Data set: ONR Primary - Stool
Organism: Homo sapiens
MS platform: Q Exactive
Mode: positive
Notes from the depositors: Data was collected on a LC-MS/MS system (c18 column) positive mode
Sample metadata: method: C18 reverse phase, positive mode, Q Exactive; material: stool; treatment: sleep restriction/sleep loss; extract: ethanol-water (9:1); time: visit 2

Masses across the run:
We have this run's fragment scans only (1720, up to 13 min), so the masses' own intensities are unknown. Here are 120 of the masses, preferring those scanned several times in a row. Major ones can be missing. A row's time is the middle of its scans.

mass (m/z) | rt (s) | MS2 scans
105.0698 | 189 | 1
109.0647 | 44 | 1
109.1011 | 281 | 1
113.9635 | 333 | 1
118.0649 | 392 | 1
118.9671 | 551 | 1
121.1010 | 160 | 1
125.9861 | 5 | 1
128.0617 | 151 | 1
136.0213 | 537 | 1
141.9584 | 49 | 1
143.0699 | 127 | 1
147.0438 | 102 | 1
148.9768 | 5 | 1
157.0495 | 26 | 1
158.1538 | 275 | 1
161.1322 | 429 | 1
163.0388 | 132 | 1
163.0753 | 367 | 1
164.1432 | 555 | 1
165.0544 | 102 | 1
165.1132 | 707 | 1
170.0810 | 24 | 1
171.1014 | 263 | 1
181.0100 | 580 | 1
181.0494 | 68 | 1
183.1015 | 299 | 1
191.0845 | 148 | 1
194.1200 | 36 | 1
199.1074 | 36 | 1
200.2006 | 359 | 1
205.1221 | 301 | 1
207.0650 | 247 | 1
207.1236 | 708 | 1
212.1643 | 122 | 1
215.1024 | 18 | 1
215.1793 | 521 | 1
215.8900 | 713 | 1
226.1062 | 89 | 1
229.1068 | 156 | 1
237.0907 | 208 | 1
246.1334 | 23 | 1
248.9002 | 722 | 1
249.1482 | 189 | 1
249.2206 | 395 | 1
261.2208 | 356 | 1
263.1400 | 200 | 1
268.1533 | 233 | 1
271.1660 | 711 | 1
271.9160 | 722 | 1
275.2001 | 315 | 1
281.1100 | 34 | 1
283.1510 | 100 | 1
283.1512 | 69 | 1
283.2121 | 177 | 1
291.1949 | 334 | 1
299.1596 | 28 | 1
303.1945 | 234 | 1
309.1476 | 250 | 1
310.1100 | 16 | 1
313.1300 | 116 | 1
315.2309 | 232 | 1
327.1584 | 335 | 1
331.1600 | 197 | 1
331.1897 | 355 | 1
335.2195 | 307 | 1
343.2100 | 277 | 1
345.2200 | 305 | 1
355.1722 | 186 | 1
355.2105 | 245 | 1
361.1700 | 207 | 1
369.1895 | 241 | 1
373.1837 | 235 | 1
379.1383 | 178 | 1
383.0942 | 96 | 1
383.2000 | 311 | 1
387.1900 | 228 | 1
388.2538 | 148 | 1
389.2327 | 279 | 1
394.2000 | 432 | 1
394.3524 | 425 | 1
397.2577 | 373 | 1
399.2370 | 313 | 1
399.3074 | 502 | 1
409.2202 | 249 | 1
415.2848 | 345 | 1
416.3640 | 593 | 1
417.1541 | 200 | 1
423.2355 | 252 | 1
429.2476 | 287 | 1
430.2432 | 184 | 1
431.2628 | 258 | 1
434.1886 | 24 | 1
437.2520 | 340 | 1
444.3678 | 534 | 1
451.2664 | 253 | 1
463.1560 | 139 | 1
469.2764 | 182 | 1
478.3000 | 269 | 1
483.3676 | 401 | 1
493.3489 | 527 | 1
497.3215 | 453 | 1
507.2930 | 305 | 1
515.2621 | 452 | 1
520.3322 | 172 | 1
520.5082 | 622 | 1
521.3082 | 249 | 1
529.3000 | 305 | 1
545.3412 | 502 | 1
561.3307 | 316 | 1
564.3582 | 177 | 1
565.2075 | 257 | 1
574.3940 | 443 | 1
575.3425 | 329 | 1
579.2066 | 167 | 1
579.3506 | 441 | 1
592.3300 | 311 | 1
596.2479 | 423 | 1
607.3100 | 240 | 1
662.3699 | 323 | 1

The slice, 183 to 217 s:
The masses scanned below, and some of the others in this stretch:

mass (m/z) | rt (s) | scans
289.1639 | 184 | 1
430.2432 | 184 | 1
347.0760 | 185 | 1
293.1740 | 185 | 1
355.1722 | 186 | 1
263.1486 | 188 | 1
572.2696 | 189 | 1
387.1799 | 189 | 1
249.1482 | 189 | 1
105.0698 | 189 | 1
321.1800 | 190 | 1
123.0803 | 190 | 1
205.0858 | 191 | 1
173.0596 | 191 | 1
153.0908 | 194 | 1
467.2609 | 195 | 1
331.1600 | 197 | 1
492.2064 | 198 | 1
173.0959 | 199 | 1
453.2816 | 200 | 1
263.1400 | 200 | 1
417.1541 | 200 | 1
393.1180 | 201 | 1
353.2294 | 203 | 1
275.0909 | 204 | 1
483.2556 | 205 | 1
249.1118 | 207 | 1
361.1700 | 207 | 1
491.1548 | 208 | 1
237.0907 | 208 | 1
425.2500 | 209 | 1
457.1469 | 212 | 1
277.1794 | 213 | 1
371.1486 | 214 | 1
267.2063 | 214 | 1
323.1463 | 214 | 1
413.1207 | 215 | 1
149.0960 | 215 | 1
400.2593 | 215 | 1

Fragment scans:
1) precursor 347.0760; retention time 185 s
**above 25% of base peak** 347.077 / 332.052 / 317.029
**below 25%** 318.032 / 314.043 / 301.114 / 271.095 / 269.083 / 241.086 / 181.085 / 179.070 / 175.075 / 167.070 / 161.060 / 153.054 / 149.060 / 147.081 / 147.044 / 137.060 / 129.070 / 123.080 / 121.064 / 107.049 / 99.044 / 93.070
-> Formula candidates: C17H15O8+ 0.89; C18H19O3S2+ 0.09. If C17H15O8+: fragments: 317.029 C15H9O8+, 241.086 C15H13O3+, 179.070 C10H11O3+, 175.075 C11H11O2+, 167.070 C9H11O3+, 161.060 C10H9O2+, 153.054 C8H9O3+, 149.060 C9H9O2+, 147.081 C10H11O+, 147.044 C9H7O2+, 137.060 C8H9O2+, 129.070 C10H9+, 121.064 C8H9O+, 107.049 C7H7O+, 99.044 C5H7O2+, 93.070 C7H9+.

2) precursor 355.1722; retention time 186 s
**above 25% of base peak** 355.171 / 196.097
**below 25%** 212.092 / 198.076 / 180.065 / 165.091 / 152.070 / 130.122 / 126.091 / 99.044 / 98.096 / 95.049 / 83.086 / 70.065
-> Fragments with one fitting formula: 126.091 C7H12NO+, 98.096 C6H12N+, 95.049 C6H7O+.

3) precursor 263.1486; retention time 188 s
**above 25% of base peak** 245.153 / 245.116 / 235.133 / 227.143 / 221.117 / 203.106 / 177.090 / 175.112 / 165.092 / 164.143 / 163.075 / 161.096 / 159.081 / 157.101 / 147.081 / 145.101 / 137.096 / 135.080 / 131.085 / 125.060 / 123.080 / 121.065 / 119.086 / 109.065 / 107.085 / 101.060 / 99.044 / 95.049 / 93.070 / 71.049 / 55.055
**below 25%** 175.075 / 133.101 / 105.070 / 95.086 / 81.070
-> Fragments with one fitting formula: 164.143 C11H18N+, 137.096 C9H13O+, 101.060 C5H9O2+, 99.044 C5H7O2+, 95.086 C7H11+, 95.049 C6H7O+, 81.070 C6H9+, 71.049 C4H7O+, 55.055 C4H7+.

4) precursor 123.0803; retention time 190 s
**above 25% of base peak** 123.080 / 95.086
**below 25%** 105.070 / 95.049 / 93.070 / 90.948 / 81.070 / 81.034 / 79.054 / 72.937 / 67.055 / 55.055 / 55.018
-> Ion formula C8H11O+; adduct and structure open.
Fragment ions:
55.018 C3H3O+ (C5H8 lost)
55.055 C4H7+ (C4H4O lost)
67.055 C5H7+ (C3H4O lost)
79.054 C6H7+ (C2H4O lost)
81.034 C5H5O+ (C3H6 lost)
81.070 C6H9+ (C2H2O lost)
93.070 C7H9+ (CH2O lost)
95.049 C6H7O+ (C2H4 lost)
95.086 C7H11+ (CO lost)
105.070 C8H9+ (H2O lost)
123.080 C8H11O+ (precursor)

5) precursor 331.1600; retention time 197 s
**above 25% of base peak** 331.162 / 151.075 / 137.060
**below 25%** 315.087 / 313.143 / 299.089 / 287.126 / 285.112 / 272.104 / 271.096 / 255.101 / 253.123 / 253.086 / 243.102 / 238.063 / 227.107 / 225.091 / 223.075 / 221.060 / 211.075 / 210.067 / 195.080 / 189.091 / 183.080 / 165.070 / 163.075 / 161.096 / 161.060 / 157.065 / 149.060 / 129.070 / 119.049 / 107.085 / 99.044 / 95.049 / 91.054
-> Likely calcium adduct ion: CaC15H31O3S+.

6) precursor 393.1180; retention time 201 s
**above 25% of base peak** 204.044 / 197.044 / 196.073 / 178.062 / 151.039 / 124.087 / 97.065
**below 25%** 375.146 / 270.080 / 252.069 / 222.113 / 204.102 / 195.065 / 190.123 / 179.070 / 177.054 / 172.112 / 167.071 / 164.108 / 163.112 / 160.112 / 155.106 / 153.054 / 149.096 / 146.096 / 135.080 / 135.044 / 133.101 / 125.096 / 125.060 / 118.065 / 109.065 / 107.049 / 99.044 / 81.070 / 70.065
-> Ion formula C19H21O9+; adduct and structure open. A better scan would help confirm this.
Ranked candidates for C19H20O9 [M+H]+:
COc1cc(C(=O)C(CO)Oc2c(OC)cc(C(=O)O)cc2OC)ccc1O (in silico), p=0.15
not listed, p=0.85
Fragment ions:
81.070 C6H9+
97.065 C6H9O+
99.044 C5H7O2+
107.049 C7H7O+
109.065 C7H9O+
125.060 C7H9O2+
125.096 C8H13O+
133.101 C10H13+
135.044 C8H7O2+
135.080 C9H11O+
149.096 C10H13O+
151.039 C8H7O3+
153.054 C8H9O3+
155.106 C9H15O2+
163.112 C11H15O+
167.071 C9H11O3+
177.054 C10H9O3+
178.062 C10H10O3+•
179.070 C10H11O3+
195.065 C10H11O4+
196.073 C10H12O4+•
197.044 C9H9O5+

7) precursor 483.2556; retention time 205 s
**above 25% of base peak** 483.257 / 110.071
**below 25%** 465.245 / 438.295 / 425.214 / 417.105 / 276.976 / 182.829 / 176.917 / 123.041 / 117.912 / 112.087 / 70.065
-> Neutral losses: H2O to 465.245. Fragments with one fitting formula: 112.087 C5H10N3+, 110.071 C5H8N3+, 70.065 C4H8N+. Formula candidates: C21H35N6O7+ 0.26.

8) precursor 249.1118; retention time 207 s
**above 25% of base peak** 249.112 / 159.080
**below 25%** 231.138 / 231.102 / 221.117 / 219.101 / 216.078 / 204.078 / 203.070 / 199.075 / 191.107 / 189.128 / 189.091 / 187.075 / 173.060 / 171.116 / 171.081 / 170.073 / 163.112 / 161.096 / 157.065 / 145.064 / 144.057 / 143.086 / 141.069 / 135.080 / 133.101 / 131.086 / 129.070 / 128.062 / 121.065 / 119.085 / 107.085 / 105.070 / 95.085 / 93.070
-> Ion formula C14H17O4+; adduct and structure open.
Fragment ions:
93.070 C7H9+
95.085 C7H11+
105.070 C8H9+
107.085 C8H11+
119.085 C9H11+
121.065 C8H9O+
128.062 C10H8+•
129.070 C10H9+
131.086 C10H11+
133.101 C10H13+
135.080 C9H11O+
141.069 C11H9+
143.086 C11H11+
144.057 C10H8O+•
145.064 C10H9O+
157.065 C11H9O+ (C3H8O3 lost)
159.080 C11H11O+ (C3H6O3 lost)
161.096 C11H13O+ (C3H4O3 lost)
163.112 C11H15O+ (C3H2O3 lost)
170.073 C12H10O+•
171.081 C12H11O+ (C2H6O3 lost)
171.116 C13H15+ (CH2O4 lost)
173.060 C11H9O2+ (C3H8O2 lost)
187.075 C12H11O2+ (C2H6O2 lost)
189.091 C12H13O2+ (C2H4O2 lost)
191.107 C12H15O2+ (C2H2O2 lost)
199.075 C13H11O2+
203.070 C12H11O3+ (C2H6O lost)
204.078 C12H12O3+•
216.078 C13H12O3+•
219.101 C13H15O3+ (CH2O lost)
221.117 C13H17O3+ (CO lost)
231.102 C14H15O3+ (H2O lost)
249.112 C14H17O4+ (precursor)

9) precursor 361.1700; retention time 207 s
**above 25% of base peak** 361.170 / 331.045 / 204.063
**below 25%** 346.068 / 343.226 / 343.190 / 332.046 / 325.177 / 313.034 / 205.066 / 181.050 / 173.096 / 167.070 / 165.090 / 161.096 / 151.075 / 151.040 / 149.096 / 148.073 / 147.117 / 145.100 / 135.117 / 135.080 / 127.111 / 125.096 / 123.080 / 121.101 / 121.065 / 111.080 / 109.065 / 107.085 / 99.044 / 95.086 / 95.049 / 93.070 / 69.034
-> Fragments with one fitting formula: 149.096 C10H13O+, 147.117 C11H15+, 127.111 C8H15O+, 125.096 C8H13O+, 123.080 C8H11O+, 109.065 C7H9O+, 107.085 C8H11+, 99.044 C5H7O2+, 95.086 C7H11+, 95.049 C6H7O+, 93.070 C7H9+.

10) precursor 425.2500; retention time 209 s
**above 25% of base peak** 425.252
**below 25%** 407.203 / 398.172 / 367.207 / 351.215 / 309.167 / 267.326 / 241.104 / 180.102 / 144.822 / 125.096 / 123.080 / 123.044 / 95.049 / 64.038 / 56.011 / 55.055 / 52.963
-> Fragments with one fitting formula: 125.096 C8H13O+, 123.080 C8H11O+, 123.044 C7H7O2+, 95.049 C6H7O+, 55.055 C4H7+. Formula candidates: C21H38NaO7+ 0.13.

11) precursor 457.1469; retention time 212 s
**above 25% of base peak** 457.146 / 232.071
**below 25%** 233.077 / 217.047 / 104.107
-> C22H26NaO9+; most likely C22H26O9 as [M+Na]+. No structure assigned.
Ranked candidates for C22H26O9 [M+Na]+:
COc1cc(C(=O)C(CO)Oc2c(OC)cc(C=CCO)cc2OC)cc(OC)c1O (in silico), p=0.12
COc1cc(C(O)C(CO)Oc2c(OC)cc(C=CCO)cc2OC)cc2c1OCO2 (in silico), p=0.05
not listed, p=0.83
Fragment ions:
217.047 C10H10NaO4+
232.071 C11H13NaO4+•
457.146 C22H26NaO9+ (precursor)

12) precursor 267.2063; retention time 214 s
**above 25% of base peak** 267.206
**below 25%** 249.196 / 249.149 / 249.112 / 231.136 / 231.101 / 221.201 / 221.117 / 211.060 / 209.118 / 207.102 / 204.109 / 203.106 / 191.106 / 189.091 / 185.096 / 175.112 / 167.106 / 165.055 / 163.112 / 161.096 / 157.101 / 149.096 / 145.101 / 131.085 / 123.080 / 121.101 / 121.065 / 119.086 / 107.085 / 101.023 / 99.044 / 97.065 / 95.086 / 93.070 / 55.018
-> Ion formula probably C15H27N2O2+.

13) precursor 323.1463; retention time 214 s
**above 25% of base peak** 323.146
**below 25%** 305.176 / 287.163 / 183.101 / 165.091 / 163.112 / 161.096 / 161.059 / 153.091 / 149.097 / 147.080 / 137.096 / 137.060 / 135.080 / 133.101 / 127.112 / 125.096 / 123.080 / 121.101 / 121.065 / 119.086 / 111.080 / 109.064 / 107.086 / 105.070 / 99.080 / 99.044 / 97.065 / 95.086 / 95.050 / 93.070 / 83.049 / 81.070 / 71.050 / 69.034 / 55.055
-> Ion formula C15H24NaO6+; adduct and structure open. This ion alone may not settle the call.
Fragment ions:
55.055 C4H7+
69.034 C4H5O+
71.050 C4H7O+
81.070 C6H9+
83.049 C5H7O+
93.070 C7H9+
95.050 C6H7O+
95.086 C7H11+
97.065 C6H9O+
99.044 C5H7O2+
99.080 C6H11O+
105.070 C8H9+
107.086 C8H11+
109.064 C7H9O+
111.080 C7H11O+
119.086 C9H11+
121.065 C8H9O+
121.101 C9H13+
123.080 C8H11O+
125.096 C8H13O+
127.112 C8H15O+
133.101 C10H13+
135.080 C9H11O+
137.060 C8H9O2+
137.096 C9H13O+
147.080 C10H11O+
149.097 C10H13O+
153.091 C9H13O2+
161.059 C10H9O2+
161.096 C11H13O+
163.112 C11H15O+
165.091 C10H13O2+
183.101 C10H15O3+
323.146 C15H24NaO6+ (precursor)

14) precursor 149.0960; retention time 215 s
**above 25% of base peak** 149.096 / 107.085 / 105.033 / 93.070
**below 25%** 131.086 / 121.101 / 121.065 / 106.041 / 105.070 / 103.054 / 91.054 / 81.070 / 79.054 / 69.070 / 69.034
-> Ion formula C10H13O+; adduct and structure open.
Fragment ions:
69.034 C4H5O+ (C6H8 lost)
69.070 C5H9+ (C5H4O lost)
79.054 C6H7+ (C4H6O lost)
81.070 C6H9+ (C4H4O lost)
91.054 C7H7+ (C3H6O lost)
93.070 C7H9+ (C3H4O lost)
103.054 C8H7+ (C2H6O lost)
105.033 C7H5O+ (C3H8 lost)
105.070 C8H9+ (C2H4O lost)
107.085 C8H11+ (C2H2O lost)
121.065 C8H9O+ (C2H4 lost)
121.101 C9H13+ (CO lost)
131.086 C10H11+ (H2O lost)
149.096 C10H13O+ (precursor)

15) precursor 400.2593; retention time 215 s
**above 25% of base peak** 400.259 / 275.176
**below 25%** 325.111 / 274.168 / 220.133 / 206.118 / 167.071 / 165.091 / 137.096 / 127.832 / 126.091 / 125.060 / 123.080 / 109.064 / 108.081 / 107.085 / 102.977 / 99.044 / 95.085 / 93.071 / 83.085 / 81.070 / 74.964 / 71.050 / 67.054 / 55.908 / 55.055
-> Fragments with one fitting formula: 167.071 C9H11O3+, 137.096 C9H13O+, 126.091 C7H12NO+, 125.060 C7H9O2+, 123.080 C8H11O+, 109.064 C7H9O+, 108.081 C7H10N+, 107.085 C8H11+, 99.044 C5H7O2+, 95.085 C7H11+, 83.085 C6H11+, 81.070 C6H9+, 71.050 C4H7O+, 67.054 C5H7+, 55.055 C4H7+. Formula candidates: C23H34N3O3+ 0.28.

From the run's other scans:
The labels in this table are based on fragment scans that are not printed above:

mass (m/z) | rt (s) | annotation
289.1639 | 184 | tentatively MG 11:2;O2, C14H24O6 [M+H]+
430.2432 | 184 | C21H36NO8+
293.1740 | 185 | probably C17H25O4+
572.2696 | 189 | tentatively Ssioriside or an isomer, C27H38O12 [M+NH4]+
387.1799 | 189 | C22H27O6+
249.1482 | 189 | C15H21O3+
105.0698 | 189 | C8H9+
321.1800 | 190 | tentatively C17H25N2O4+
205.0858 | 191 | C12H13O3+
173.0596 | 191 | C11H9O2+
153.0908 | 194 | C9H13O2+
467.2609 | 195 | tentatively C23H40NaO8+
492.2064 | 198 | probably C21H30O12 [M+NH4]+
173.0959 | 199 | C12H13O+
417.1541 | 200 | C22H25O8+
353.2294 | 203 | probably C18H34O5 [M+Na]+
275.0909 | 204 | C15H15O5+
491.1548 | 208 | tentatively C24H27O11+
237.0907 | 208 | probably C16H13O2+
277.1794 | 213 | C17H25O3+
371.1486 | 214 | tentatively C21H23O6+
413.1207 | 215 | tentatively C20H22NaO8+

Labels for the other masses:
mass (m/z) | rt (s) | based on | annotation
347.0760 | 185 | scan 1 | unknown
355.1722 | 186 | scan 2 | unknown
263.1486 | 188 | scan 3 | unknown
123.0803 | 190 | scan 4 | C8H11O+
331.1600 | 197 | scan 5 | probably a calcium adduct ion
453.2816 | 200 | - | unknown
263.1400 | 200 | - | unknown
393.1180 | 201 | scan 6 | probably C19H21O9+
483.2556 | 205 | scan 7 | unknown
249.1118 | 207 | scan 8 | C14H17O4+
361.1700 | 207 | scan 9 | unknown
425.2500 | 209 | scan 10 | unknown
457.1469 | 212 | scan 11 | probably C22H26O9 [M+Na]+
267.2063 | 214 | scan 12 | tentatively C15H27N2O2+
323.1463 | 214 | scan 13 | probably C15H24NaO6+
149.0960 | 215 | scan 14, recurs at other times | C10H13O+ (perhaps background, or a peak's tail)
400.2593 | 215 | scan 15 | unknown